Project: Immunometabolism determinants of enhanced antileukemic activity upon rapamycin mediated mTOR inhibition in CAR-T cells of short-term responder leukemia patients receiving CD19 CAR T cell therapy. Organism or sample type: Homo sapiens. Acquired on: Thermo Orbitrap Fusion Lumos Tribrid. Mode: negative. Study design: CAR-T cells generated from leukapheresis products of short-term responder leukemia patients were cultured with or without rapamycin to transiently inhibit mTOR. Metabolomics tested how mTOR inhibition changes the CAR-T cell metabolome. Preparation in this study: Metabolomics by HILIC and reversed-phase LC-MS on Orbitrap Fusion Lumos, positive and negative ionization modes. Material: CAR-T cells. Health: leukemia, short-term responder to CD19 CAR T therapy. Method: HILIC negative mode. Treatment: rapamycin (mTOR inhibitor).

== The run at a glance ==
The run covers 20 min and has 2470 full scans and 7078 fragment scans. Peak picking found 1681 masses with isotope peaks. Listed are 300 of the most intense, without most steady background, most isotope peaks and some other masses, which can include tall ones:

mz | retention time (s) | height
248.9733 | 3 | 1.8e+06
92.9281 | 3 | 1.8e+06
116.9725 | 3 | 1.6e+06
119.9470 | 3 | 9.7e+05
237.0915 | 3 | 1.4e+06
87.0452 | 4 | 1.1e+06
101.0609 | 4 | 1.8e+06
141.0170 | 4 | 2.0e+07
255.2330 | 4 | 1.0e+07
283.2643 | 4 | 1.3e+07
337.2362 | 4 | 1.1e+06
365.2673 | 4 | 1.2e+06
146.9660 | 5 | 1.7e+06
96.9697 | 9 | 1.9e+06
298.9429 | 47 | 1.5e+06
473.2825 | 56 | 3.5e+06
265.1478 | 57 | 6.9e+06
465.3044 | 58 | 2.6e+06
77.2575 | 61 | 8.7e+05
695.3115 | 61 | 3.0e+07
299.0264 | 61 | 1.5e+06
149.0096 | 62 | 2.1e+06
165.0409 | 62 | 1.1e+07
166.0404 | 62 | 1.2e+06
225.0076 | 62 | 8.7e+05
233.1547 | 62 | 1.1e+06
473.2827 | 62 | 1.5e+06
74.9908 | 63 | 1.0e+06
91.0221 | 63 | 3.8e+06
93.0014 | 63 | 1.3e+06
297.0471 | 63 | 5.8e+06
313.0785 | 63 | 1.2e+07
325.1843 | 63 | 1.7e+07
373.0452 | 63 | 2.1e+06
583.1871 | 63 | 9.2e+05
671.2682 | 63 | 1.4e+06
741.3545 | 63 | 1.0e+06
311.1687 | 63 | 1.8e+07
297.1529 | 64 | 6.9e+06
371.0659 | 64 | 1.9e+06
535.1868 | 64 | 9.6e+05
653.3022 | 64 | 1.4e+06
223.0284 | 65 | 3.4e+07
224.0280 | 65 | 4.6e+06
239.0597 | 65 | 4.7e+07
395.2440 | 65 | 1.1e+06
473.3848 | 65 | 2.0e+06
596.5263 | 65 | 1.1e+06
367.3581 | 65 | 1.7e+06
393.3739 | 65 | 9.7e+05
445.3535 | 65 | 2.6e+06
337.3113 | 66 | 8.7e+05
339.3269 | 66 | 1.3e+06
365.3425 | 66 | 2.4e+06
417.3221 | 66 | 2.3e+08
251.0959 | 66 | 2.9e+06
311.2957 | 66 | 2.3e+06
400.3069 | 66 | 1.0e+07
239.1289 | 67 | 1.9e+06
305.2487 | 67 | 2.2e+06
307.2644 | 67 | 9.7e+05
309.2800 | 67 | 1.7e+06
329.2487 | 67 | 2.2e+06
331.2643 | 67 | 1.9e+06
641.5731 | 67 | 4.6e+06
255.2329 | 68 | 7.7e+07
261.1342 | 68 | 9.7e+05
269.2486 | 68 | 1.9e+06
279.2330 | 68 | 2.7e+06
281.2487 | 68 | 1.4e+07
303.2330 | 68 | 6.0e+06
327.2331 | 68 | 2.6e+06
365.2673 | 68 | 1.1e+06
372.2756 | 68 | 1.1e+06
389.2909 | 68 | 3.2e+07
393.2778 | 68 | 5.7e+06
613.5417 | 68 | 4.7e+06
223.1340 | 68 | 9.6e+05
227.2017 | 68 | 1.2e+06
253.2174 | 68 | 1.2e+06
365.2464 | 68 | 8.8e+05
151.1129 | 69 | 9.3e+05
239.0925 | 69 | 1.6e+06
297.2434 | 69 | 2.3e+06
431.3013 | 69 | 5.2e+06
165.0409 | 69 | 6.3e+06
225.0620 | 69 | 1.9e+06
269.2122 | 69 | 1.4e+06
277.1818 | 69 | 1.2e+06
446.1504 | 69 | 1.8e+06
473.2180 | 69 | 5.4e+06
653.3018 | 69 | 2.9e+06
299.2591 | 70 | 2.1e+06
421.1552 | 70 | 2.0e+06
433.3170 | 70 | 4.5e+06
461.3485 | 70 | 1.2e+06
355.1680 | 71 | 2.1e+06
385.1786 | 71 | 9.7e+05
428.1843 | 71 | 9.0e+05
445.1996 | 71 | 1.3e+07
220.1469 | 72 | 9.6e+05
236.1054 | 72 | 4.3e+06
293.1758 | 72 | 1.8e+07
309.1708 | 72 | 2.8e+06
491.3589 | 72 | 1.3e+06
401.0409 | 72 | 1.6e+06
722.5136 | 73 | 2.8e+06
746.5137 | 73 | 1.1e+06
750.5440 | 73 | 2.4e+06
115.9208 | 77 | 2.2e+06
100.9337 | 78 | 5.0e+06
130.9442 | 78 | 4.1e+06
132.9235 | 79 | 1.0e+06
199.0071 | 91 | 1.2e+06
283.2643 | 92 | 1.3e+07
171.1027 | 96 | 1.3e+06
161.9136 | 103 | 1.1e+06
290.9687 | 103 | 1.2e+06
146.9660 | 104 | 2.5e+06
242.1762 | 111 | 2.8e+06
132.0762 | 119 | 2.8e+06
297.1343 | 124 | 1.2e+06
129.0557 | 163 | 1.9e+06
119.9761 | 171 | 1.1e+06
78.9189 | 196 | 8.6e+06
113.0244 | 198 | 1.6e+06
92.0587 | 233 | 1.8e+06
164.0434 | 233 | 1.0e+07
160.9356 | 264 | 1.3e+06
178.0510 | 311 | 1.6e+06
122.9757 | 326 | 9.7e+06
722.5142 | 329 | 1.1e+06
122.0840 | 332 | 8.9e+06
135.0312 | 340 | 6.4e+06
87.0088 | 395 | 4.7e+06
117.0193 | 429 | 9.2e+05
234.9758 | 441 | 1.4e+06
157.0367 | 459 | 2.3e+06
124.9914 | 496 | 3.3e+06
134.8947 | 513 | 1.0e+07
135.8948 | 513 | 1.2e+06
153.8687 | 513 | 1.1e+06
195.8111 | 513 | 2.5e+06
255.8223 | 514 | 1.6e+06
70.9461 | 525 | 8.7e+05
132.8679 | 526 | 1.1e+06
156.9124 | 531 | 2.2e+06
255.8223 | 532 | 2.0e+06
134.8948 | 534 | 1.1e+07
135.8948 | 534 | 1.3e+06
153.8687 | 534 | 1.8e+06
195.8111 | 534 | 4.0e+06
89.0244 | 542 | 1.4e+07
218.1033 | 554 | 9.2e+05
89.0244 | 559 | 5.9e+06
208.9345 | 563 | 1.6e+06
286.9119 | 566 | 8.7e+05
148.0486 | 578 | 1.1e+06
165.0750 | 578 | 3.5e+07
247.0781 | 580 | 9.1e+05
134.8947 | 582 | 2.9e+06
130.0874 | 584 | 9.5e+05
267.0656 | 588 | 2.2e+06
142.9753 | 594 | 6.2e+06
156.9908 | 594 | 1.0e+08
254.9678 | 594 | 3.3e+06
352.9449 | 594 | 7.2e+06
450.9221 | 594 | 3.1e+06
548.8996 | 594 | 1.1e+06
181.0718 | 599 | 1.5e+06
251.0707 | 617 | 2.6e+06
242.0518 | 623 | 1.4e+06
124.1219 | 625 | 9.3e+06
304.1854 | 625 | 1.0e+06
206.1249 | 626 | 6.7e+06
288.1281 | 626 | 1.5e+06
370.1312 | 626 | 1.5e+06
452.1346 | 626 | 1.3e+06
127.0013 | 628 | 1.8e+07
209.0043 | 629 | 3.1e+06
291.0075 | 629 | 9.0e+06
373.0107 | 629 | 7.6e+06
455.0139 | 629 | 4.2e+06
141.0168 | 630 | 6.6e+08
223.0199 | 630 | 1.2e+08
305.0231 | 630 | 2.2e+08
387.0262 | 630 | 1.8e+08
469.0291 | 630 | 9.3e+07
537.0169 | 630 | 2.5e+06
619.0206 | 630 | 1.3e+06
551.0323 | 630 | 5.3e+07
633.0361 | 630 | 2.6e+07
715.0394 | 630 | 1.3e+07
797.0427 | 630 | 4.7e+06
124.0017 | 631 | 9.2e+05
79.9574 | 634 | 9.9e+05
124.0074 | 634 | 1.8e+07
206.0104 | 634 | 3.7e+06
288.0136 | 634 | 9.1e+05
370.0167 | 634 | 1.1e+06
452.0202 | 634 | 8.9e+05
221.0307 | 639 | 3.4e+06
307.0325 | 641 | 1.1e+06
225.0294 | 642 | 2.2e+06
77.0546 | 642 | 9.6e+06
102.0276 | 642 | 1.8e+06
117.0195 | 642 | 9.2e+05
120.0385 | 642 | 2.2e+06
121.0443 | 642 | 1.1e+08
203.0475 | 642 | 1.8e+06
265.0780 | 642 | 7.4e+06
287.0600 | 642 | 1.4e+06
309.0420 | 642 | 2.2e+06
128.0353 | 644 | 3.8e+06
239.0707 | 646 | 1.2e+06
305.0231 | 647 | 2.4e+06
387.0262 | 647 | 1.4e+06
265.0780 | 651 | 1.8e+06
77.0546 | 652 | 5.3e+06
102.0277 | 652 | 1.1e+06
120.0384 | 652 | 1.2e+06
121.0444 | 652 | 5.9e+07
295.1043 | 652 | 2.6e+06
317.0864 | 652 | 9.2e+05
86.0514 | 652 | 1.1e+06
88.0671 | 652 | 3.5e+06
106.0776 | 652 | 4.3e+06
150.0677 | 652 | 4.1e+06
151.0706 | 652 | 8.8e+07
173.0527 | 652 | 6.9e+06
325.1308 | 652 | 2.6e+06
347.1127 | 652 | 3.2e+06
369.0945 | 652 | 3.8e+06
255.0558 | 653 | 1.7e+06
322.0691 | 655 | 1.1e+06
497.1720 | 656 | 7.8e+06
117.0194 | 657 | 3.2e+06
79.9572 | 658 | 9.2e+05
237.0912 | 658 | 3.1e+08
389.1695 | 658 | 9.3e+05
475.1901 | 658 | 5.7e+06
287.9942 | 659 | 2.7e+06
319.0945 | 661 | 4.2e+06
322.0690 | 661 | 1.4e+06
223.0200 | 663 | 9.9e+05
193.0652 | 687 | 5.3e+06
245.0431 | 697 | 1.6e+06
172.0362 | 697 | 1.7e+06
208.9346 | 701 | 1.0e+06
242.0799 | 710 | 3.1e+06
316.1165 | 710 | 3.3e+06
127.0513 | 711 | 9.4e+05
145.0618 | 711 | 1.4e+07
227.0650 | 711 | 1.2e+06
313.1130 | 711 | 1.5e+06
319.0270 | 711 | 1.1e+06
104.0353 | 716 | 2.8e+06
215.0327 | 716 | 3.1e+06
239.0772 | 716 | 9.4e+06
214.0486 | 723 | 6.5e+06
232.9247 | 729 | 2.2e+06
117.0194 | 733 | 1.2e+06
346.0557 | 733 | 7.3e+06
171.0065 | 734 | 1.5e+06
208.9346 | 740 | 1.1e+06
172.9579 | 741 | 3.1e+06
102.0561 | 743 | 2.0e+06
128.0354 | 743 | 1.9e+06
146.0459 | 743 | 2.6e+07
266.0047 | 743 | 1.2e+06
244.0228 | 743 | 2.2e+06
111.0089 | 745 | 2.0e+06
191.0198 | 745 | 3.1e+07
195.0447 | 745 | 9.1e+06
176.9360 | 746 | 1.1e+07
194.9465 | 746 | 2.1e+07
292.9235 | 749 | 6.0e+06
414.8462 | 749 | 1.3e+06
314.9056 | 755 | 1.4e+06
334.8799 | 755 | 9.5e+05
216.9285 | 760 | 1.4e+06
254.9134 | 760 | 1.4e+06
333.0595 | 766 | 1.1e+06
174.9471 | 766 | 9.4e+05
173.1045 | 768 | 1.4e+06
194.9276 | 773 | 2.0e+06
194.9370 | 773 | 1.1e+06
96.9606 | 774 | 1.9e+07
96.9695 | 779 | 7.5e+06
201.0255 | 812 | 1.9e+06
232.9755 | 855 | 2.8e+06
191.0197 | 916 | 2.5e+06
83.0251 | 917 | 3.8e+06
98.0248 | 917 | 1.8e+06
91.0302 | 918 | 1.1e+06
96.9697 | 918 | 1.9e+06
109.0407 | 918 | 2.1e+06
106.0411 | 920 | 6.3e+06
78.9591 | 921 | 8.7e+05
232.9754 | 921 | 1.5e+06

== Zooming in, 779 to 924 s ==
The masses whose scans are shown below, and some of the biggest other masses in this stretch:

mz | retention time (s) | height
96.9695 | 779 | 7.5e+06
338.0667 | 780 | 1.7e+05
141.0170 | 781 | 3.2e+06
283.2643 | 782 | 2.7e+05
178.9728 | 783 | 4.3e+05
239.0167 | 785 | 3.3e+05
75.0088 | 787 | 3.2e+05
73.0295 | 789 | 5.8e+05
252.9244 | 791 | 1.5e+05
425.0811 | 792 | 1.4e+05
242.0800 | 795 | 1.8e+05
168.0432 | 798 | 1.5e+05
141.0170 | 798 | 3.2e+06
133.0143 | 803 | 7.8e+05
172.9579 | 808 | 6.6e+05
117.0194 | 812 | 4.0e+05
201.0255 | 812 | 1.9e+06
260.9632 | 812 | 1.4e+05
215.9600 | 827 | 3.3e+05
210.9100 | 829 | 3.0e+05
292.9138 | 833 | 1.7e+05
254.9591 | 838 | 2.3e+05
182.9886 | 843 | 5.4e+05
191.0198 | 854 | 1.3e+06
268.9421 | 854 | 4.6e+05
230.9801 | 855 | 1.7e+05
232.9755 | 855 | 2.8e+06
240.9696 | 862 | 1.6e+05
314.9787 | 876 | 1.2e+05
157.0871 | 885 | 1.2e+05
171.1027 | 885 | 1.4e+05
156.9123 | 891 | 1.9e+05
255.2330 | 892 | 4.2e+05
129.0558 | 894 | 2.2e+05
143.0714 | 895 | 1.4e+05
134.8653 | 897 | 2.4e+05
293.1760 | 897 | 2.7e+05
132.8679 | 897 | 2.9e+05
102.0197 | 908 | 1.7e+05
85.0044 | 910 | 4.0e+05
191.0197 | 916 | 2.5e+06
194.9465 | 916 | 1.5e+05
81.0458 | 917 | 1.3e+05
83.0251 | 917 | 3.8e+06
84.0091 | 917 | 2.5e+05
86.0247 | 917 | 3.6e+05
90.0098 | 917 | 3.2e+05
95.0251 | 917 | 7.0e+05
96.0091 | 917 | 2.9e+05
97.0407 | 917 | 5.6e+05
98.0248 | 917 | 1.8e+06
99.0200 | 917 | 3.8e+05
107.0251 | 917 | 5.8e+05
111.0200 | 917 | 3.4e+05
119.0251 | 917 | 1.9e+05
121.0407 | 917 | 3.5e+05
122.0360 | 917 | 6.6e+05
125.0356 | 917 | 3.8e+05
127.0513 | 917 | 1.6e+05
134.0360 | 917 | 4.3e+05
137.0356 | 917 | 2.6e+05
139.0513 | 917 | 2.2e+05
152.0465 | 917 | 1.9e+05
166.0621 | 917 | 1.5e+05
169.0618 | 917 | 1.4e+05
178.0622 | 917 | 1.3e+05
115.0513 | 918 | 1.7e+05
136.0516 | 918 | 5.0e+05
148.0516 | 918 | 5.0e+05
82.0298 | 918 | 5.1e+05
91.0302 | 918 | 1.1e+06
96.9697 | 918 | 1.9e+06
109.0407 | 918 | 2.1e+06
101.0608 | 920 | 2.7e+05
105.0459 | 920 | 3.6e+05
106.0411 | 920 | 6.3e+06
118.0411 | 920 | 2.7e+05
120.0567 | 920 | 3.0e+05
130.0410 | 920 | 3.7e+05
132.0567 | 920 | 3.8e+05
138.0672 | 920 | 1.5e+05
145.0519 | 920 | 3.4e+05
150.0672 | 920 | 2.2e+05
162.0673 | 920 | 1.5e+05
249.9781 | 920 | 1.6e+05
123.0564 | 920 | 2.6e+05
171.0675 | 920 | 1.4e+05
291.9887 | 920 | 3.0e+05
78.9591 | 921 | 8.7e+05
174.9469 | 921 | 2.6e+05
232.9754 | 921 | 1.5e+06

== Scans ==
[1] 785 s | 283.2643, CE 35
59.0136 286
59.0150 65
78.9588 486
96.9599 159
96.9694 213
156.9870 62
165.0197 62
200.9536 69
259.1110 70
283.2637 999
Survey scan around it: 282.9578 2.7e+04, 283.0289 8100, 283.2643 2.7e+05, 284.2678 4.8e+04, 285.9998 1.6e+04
The ion is C18H35O2-.

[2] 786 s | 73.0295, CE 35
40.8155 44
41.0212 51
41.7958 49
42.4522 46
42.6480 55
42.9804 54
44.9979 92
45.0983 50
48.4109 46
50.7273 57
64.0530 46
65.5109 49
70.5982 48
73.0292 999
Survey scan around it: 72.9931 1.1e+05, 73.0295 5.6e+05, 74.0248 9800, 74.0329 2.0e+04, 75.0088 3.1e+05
The ion is C3H5O2-. May be an in-source fragment.

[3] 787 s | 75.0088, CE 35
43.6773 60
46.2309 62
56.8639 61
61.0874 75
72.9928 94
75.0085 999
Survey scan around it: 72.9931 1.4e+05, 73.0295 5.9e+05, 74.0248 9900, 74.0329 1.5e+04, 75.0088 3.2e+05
The ion is C2H3O3-. This scan alone may not settle the call.

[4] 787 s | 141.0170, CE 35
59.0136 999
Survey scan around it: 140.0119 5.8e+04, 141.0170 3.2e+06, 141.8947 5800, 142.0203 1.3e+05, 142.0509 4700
The ion is C4H6NaO4-. Another ion of the same compound would help confirm this. Estimated probability 0.92.
Peak assignments:
  59.0136 C2H3O2-

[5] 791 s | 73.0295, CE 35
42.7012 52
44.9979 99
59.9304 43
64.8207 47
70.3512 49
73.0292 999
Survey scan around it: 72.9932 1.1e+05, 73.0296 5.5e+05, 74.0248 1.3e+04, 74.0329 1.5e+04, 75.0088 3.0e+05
The ion is C3H5O2-. May be an in-source fragment.

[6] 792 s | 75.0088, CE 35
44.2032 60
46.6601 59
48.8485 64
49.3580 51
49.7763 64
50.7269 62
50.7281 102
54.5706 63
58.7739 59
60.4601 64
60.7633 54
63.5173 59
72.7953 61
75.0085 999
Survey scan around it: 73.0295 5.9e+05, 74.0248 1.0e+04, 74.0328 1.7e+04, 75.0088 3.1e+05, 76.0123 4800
The ion is C2H3O3-. This scan alone may not settle the call.

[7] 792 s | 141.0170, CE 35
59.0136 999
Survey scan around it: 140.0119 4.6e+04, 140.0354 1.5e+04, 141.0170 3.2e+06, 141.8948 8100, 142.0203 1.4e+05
The ion is C4H6NaO4-. Another ion of the same compound would help confirm this. Estimated probability 0.95.
Peak assignments:
  59.0136 C2H3O2-

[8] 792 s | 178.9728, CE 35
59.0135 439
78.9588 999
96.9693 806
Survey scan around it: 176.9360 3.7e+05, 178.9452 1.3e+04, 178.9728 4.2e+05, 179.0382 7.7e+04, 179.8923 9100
Reads as salt cluster ion (C2H5O6PNa-). Estimated probability 0.96.

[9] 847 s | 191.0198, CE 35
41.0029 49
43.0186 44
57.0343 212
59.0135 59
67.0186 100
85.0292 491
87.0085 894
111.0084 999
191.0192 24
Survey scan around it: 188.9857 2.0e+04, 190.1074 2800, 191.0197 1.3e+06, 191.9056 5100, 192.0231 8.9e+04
[M-H]- of Citric acid (C6H8O7); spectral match. O=C(O)CC(O)(CC(=O)O)C(=O)O.
Peak assignments:
  41.0029 C2HO-
  43.0186 C2H3O-
  57.0343 C3H5O-
  59.0135 C2H3O2- acetate or sugar cross-ring ion
  67.0186 C4H3O-
  85.0292 C4H5O2-
  87.0085 C3H3O3-
  111.0084 C5H3O3-
  191.0192 C6H7O7- precursor

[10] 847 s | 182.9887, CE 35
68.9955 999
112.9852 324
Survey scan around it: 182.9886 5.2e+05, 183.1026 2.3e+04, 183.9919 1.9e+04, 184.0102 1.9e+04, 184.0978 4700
The ion is C3HF6O2-. Estimated probability 0.99.
Peak assignments:
  68.9955 CF3-
  112.9852 C2F3O2-

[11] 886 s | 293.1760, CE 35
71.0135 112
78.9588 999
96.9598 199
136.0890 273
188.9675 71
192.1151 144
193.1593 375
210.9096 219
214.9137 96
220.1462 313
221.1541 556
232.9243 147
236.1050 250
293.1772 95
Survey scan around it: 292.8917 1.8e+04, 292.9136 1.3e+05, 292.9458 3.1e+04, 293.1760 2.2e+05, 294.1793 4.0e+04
Likely formula C17H26O4 ([M-H]-, ion C17H25O4-). Estimated probability 0.95.
Peak assignments:
  71.0135 C3H3O2-
  136.0890 C9H12O-•
  192.1151 C12H16O2-•
  193.1593 C13H21O-
  220.1462 C14H20O2-•
  221.1541 C14H21O2-
  236.1050 C13H16O4-•
  293.1772 C17H25O4- precursor
Structure candidates for C17H26O4 [M-H]-, most likely first:
  CC(C)(C)C1=CC(O)(CCC(=O)O)C=C(C(C)(C)C)C1=O (0.26)
  2-(3,5-ditert-butyl-4-hydroxyphenoxy)propanoic acid, CC(Oc1cc(C(C)(C)C)c(O)c(C(C)(C)C)c1)C(=O)O (0.03)
  none of these (0.71)

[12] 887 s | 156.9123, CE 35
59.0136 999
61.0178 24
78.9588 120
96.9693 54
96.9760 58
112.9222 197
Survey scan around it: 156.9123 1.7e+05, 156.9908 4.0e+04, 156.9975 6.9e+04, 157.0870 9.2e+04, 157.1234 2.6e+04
Unknown. The spectrum may be mixed.

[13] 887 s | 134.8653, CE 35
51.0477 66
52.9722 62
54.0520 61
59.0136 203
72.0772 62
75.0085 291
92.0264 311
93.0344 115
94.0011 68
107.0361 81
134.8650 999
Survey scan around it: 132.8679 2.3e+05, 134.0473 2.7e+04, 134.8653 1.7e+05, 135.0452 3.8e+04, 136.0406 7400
Unknown.

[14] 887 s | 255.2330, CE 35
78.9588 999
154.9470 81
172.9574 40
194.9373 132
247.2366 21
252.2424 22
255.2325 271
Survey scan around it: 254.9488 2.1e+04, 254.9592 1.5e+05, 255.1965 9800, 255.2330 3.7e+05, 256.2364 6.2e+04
Ion formula probably C16H31O2-. Much of the strong signal is not assigned to this ion.

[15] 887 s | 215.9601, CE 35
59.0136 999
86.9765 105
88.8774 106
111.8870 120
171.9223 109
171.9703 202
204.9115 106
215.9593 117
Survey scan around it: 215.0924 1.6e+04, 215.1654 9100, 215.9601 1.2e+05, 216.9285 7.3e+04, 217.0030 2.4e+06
Likely inorganic or metal-containing ion. Estimated probability 0.65.

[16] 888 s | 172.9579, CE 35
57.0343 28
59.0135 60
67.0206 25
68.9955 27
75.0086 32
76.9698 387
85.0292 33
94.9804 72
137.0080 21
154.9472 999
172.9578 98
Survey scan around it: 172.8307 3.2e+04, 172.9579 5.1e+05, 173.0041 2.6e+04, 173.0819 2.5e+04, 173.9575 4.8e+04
Likely inorganic or metal-containing ion. Estimated probability 0.80.

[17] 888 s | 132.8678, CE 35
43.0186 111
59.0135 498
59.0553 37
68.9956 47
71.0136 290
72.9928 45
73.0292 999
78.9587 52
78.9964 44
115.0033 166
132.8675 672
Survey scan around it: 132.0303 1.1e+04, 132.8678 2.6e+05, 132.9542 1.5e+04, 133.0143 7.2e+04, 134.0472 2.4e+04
Not annotated.

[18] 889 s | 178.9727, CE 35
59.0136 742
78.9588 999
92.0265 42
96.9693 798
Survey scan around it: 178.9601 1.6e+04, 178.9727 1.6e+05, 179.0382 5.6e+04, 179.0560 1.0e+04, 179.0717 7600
Reads as salt cluster ion (C2H5O6PNa-). Estimated probability 0.96.

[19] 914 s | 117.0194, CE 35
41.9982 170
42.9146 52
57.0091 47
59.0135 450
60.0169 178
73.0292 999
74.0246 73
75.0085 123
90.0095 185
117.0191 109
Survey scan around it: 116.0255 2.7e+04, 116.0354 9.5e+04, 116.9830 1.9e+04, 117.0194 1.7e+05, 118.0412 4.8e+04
The ion is C4H5O4-. Estimated probability 1.00.
Peak assignments:
  59.0135 C2H3O2-
  73.0292 C3H5O2-
  75.0085 C2H3O3-
  117.0191 C4H5O4- precursor

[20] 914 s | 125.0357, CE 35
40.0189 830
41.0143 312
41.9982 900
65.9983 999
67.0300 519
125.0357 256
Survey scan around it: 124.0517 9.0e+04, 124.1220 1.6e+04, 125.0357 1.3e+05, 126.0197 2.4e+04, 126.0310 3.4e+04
The ion is C5H5N2O2-. Estimated probability 1.00.
Peak assignments:
  40.0189 C2H2N-
  41.9982 CNO-
  65.9983 C3NO-
  67.0300 C3H3N2-
  125.0357 C5H5N2O2- precursor

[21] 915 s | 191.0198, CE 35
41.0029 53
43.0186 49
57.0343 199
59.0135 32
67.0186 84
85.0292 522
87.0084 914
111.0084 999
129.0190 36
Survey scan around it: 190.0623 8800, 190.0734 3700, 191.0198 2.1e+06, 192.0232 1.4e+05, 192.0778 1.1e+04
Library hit: Citric acid; C6H8O7; [M-H]-; O=C(O)CC(O)(CC(=O)O)C(=O)O.
Peak assignments:
  41.0029 C2HO-
  43.0186 C2H3O-
  57.0343 C3H5O-
  59.0135 C2H3O2- acetate or sugar cross-ring ion
  67.0186 C4H3O-
  85.0292 C4H5O2-
  87.0084 C3H3O3-
  111.0084 C5H3O3-
  129.0190 C5H5O4-

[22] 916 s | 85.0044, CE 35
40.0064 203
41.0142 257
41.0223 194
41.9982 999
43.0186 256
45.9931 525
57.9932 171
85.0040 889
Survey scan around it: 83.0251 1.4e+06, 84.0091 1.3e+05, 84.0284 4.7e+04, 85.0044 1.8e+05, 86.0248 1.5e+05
The ion is C2HN2O2-. Estimated probability 0.92.
Peak assignments:
  41.9982 CNO-
  57.9932 CNO2-
  85.0040 C2HN2O2- precursor

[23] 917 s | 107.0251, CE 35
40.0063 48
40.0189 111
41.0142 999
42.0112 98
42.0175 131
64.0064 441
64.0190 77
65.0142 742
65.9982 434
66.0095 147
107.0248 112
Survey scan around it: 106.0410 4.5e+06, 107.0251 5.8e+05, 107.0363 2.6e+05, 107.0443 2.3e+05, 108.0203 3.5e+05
The ion is C5H3N2O-. Estimated probability 1.00.
Peak assignments:
  40.0189 C2H2N-
  64.0064 C3N2-•
  64.0190 C4H2N-
  65.0142 C3HN2-
  65.9982 C3NO-
  107.0248 C5H3N2O- precursor

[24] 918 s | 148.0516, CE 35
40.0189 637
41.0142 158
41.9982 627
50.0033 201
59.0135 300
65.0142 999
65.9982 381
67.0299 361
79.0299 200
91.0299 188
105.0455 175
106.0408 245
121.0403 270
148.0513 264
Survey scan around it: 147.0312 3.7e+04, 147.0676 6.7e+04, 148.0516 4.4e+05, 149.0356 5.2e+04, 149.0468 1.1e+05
Likely formula C7H7N3O ([M-H]-, ion C7H6N3O-). Estimated probability 0.99.
Peak assignments:
  40.0189 C2H2N-
  41.9982 CNO-
  50.0033 C3N-
  65.0142 C3HN2-
  65.9982 C3NO-
  67.0299 C3H3N2-
  79.0299 C4H3N2-
  91.0299 C5H3N2-
  105.0455 C6H5N2-
  106.0408 C5H4N3-
  121.0403 C6H5N2O-
  148.0513 C7H6N3O- precursor
Structure candidates for C7H7N3O [M-H]-, most likely first:
  4-amino-6-methyl-2-oxo-1H-pyridine-3-carbonitrile, Cc1cc(N)c(C#N)c(=O)[nH]1 (0.10)
  none of these (0.90)

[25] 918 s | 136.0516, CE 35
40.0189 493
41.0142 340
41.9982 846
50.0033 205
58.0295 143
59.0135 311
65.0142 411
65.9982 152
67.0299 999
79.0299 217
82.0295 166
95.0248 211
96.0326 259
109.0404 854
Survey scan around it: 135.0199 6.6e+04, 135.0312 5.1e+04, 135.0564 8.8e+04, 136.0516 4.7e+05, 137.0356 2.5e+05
Likely formula C6H7N3O ([M-H]-, ion C6H6N3O-). Estimated probability 0.99.
Peak assignments:
  40.0189 C2H2N-
  41.9982 CNO-
  50.0033 C3N-
  58.0295 C2H4NO-
  65.0142 C3HN2-
  65.9982 C3NO-
  67.0299 C3H3N2-
  79.0299 C4H3N2-
  82.0295 C4H4NO-
  95.0248 C4H3N2O-
  96.0326 C4H4N2O-•
  109.0404 C5H5N2O-

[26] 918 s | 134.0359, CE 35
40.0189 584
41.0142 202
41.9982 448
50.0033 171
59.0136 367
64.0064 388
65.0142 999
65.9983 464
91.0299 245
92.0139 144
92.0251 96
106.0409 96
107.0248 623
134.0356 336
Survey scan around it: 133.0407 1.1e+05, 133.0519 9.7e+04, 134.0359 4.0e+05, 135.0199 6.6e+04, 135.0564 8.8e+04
Likely formula C6H5N3O ([M-H]-, ion C6H4N3O-). Estimated probability 1.00.
Peak assignments:
  40.0189 C2H2N-
  41.9982 CNO-
  50.0033 C3N-
  64.0064 C3N2-•
  65.0142 C3HN2-
  65.9983 C3NO-
  91.0299 C5H3N2-
  92.0251 C4H2N3-
  106.0409 C5H4N3-
  107.0248 C5H3N2O-
  134.0356 C6H4N3O- precursor

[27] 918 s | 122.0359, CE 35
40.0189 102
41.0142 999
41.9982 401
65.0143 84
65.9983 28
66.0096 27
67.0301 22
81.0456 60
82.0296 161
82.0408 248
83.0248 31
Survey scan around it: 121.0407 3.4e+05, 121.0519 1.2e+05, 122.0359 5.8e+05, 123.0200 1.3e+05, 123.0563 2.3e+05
Ion formula probably C5H4N3O-. Estimated probability 0.82.
Peak assignments:
  40.0189 C2H2N-
  41.9982 CNO-
  65.0143 C3HN2-
  82.0296 C4H4NO-

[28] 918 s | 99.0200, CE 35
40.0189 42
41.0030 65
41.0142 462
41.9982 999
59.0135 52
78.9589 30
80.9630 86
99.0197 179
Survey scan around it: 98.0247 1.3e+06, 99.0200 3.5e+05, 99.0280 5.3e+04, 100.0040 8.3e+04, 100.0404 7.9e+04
Likely formula C3H4N2O2 ([M-H]-, ion C3H3N2O2-). Estimated probability 0.97.
Peak assignments:
  40.0189 C2H2N-
  41.0030 C2HO-
  41.9982 CNO-
  59.0135 C2H3O2-
  99.0197 C3H3N2O2- precursor
Structure candidates for C3H4N2O2 [M-H]-, most likely first:
  Hydantoin, O=C1CNC(=O)N1 (0.15)
  2-amino-1,3-oxazol-4-one, NC1=NC(=O)CO1 (0.09)
  N#CNC(=O)CO (in silico) (0.07)
  none of these (0.69)

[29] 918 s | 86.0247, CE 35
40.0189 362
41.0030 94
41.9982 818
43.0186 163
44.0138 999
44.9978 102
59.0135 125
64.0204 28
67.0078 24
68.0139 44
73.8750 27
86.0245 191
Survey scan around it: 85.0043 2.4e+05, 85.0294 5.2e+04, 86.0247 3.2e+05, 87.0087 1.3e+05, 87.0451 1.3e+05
The ion is C3H4NO2-. Estimated probability 0.99.
Peak assignments:
  40.0189 C2H2N-
  41.0030 C2HO-
  41.9982 CNO-
  43.0186 C2H3O-
  44.0138 CH2NO-
  44.9978 CHO2-
  59.0135 C2H3O2-
  68.0139 C3H2NO-
  86.0245 C3H4NO2- precursor

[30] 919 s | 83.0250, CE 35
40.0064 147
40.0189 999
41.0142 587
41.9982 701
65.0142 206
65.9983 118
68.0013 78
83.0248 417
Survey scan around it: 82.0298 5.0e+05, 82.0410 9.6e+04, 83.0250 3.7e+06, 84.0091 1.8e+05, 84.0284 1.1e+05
The ion is C3H3N2O-. Estimated probability 1.00.
Peak assignments:
  40.0189 C2H2N-
  41.9982 CNO-
  65.0142 C3HN2-
  65.9983 C3NO-
  83.0248 C3H3N2O- precursor

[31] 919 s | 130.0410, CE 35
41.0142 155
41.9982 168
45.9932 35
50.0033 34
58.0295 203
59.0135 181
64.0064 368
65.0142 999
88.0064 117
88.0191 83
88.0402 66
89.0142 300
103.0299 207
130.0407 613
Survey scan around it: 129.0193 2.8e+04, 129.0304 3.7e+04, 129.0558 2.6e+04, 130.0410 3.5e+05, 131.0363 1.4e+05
Likely formula C7H5N3 ([M-H]-, ion C7H4N3-). Estimated probability 0.94.
Peak assignments:
  64.0064 C3N2-•
  65.0142 C3HN2-
  130.0407 C7H4N3- precursor
Structure candidates for C7H5N3 [M-H]-, most likely first:
  (4-iminocyclohexa-2,5-dien-1-ylidene)cyanamide, N#CN=C1C=CC(=N)C=C1 (0.18)
  2-methylprop-1-ene-1,1,3-tricarbonitrile, CC(CC#N)=C(C#N)C#N (0.13)
  Cc1[nH]c(C#N)cc1C#N (in silico) (0.04)
  none of these (0.65)

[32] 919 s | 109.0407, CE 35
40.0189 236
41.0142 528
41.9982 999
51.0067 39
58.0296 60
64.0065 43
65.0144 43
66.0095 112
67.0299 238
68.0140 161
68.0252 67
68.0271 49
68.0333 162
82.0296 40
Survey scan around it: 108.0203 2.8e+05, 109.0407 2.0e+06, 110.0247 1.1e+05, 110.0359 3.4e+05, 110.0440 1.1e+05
The ion is C5H5N2O-. Estimated probability 0.98.
Peak assignments:
  40.0189 C2H2N-
  41.9982 CNO-
  65.0144 C3HN2-
  67.0299 C3H3N2-
  68.0140 C3H2NO-

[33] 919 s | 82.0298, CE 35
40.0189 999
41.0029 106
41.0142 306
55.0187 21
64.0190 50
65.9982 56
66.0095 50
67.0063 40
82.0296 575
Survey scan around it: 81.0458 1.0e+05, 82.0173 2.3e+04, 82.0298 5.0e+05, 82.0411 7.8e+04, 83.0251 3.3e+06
Comes out with scan 25, whose fragments include this mass, so it may be a piece broken off in the ion source. From this scan alone: Likely formula C4H5NO ([M-H]-, ion C4H4NO-). Estimated probability 0.99. Class: Organooxygen compounds.
Peak assignments:
  40.0189 C2H2N-
  41.0029 C2HO-
  64.0190 C4H2N-
  65.9982 C3NO-
  82.0296 C4H4NO- precursor
Structure candidates for C4H5NO [M-H]-, most likely first:
  3-oxobutanenitrile, CC(=O)CC#N (0.26)
  none of these (0.74)

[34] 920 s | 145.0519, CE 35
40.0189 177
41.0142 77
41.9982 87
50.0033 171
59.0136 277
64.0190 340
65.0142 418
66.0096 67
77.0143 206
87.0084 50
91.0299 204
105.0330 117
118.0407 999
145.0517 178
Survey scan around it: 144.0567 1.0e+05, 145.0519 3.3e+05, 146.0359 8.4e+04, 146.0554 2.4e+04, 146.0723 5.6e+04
Likely formula C7H6N4 ([M-H]-, ion C7H5N4-). Estimated probability 0.99.
Peak assignments:
  40.0189 C2H2N-
  50.0033 C3N-
  64.0190 C4H2N-
  65.0142 C3HN2-
  77.0143 C4HN2-
  91.0299 C5H3N2-
  105.0330 C5H3N3-•
  118.0407 C6H4N3-
  145.0517 C7H5N4- precursor
Structure candidates for C7H6N4 [M-H]-, most likely first:
  2-[2-(cyanomethyl)-1H-imidazol-5-yl]acetonitrile, N#CCc1cnc(CC#N)[nH]1 (0.19)
  N#CCc1nc[nH]c1CC#N (in silico) (0.04)
  Cc1nc(CC#N)c(C#N)[nH]1 (in silico) (0.03)
  none of these (0.74)

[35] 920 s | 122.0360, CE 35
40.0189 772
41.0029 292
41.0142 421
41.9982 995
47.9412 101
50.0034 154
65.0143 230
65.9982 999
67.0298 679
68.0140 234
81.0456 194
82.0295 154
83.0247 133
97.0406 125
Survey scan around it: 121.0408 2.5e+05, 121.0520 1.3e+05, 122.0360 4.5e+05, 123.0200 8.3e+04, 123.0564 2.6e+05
Likely formula C5H5N3O ([M-H]-, ion C5H4N3O-). Estimated probability 0.96.
Peak assignments:
  40.0189 C2H2N-
  41.0029 C2HO-
  41.9982 CNO-
  50.0034 C3N-
  65.0143 C3HN2-
  65.9982 C3NO-
  67.0298 C3H3N2-
  68.0140 C3H2NO-
  82.0295 C4H4NO-
  83.0247 C3H3N2O-

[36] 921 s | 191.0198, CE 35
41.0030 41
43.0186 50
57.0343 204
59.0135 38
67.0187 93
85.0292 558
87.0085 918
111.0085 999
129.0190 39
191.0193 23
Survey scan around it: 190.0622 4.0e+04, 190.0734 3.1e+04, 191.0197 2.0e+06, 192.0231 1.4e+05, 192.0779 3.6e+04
[M-H]-, C6H8O7, O=C(O)CC(O)(CC(=O)O)C(=O)O, Citric acid [level 2].
Peak assignments:
  41.0030 C2HO-
  43.0186 C2H3O-
  57.0343 C3H5O-
  59.0135 C2H3O2- acetate or sugar cross-ring ion
  67.0187 C4H3O-
  85.0292 C4H5O2-
  87.0085 C3H3O3-
  111.0085 C5H3O3-
  129.0190 C5H5O4-
  191.0193 C6H7O7- precursor

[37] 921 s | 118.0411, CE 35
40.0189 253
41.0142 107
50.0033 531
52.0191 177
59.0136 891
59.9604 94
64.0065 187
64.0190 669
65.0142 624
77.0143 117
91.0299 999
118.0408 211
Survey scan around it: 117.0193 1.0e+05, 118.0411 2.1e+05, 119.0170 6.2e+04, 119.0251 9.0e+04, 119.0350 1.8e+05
Elutes with scan 34, whose fragments include this mass, so it may be a piece broken off in the ion source. Without that clue: The ion is C6H4N3-. Estimated probability 1.00.
Peak assignments:
  40.0189 C2H2N-
  50.0033 C3N-
  52.0191 C3H2N-
  64.0065 C3N2-•
  64.0190 C4H2N-
  65.0142 C3HN2-
  77.0143 C4HN2-
  91.0299 C5H3N2-
  118.0408 C6H4N3- precursor

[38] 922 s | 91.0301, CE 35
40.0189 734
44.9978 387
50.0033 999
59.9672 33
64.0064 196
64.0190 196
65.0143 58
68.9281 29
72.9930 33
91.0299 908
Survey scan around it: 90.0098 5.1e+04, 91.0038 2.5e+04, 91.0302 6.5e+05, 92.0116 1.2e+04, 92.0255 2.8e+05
The ion is C5H3N2-. Estimated probability 1.00.
Peak assignments:
  50.0033 C3N-
  64.0064 C3N2-•
  64.0190 C4H2N-
  65.0143 C3HN2-
  91.0299 C5H3N2- precursor

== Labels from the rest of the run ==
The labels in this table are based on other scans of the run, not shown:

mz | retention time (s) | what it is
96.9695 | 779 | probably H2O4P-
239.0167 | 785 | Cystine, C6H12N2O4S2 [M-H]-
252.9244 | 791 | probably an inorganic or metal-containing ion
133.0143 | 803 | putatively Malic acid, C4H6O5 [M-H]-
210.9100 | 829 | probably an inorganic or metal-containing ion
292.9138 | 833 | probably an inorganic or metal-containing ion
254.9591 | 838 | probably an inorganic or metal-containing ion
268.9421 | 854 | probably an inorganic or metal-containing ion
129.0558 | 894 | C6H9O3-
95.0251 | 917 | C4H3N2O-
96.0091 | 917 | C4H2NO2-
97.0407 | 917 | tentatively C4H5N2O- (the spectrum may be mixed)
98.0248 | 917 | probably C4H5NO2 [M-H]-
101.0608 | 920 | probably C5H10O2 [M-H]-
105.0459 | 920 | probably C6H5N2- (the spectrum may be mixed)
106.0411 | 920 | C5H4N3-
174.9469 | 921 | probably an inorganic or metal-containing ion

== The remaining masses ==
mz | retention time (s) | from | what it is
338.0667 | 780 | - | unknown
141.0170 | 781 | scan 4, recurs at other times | probably C4H6NaO4- (perhaps background, or a peak's tail)
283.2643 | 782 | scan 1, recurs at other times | probably C18H35O2- (perhaps background, or a peak's tail)
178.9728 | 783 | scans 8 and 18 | probably a salt cluster ion
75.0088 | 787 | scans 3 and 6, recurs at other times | probably C2H3O3- (perhaps background, or a peak's tail)
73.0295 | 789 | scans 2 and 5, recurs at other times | probably C3H5O2- (perhaps background, or a peak's tail)
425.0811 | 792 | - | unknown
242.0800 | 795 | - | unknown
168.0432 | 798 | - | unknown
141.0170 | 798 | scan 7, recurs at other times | probably C4H6NaO4- (perhaps background, or a peak's tail)
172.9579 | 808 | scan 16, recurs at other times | probably an inorganic or metal-containing ion (perhaps background, or a peak's tail)
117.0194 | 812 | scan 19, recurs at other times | C4H5O4- (perhaps background, or a peak's tail)
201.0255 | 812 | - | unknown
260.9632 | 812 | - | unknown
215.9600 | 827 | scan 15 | probably an inorganic or metal-containing ion
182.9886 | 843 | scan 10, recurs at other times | C3HF6O2- (perhaps background, or a peak's tail)
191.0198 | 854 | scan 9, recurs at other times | putatively Citric acid, C6H8O7 [M-H]- (perhaps background, or a peak's tail)
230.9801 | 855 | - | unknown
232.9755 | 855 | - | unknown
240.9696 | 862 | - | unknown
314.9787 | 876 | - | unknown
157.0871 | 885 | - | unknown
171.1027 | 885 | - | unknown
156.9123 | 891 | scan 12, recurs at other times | unknown (perhaps background, or a peak's tail)
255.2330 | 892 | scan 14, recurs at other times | tentatively C16H31O2- (the spectrum may be mixed) (perhaps background, or a peak's tail)
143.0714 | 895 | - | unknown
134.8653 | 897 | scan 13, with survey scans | probably an isotope peak of 132.8679
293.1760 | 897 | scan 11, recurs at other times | probably C17H26O4 [M-H]- (perhaps background, or a peak's tail)
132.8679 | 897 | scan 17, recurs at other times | unknown (perhaps background, or a peak's tail)
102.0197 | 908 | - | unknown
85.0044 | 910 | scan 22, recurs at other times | C2HN2O2- (perhaps background, or a peak's tail)
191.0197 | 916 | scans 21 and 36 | putatively Citric acid, C6H8O7 [M-H]-
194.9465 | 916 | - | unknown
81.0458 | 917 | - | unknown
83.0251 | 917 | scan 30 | C3H3N2O-
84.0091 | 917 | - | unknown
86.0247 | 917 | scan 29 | C3H4NO2-
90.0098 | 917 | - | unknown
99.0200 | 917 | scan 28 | probably C3H4N2O2 [M-H]-
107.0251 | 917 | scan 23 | C5H3N2O-
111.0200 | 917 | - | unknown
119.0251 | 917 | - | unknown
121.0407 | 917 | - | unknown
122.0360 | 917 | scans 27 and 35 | probably C5H5N3O [M-H]-
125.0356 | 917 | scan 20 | C5H5N2O2-
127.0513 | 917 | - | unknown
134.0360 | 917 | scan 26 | probably C6H5N3O [M-H]-
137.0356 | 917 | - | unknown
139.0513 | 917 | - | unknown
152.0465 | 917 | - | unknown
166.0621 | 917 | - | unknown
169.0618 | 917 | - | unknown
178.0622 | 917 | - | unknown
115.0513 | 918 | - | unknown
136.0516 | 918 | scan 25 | probably C6H7N3O [M-H]-
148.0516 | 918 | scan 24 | probably C7H7N3O [M-H]-
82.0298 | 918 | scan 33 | probably C4H5NO [M-H]-
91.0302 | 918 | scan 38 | C5H3N2-
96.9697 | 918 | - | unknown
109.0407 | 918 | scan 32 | C5H5N2O-
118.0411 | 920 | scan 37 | C6H4N3-
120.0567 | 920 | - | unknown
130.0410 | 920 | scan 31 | probably C7H5N3 [M-H]-
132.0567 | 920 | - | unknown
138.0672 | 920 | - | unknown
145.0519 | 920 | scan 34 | probably C7H6N4 [M-H]-
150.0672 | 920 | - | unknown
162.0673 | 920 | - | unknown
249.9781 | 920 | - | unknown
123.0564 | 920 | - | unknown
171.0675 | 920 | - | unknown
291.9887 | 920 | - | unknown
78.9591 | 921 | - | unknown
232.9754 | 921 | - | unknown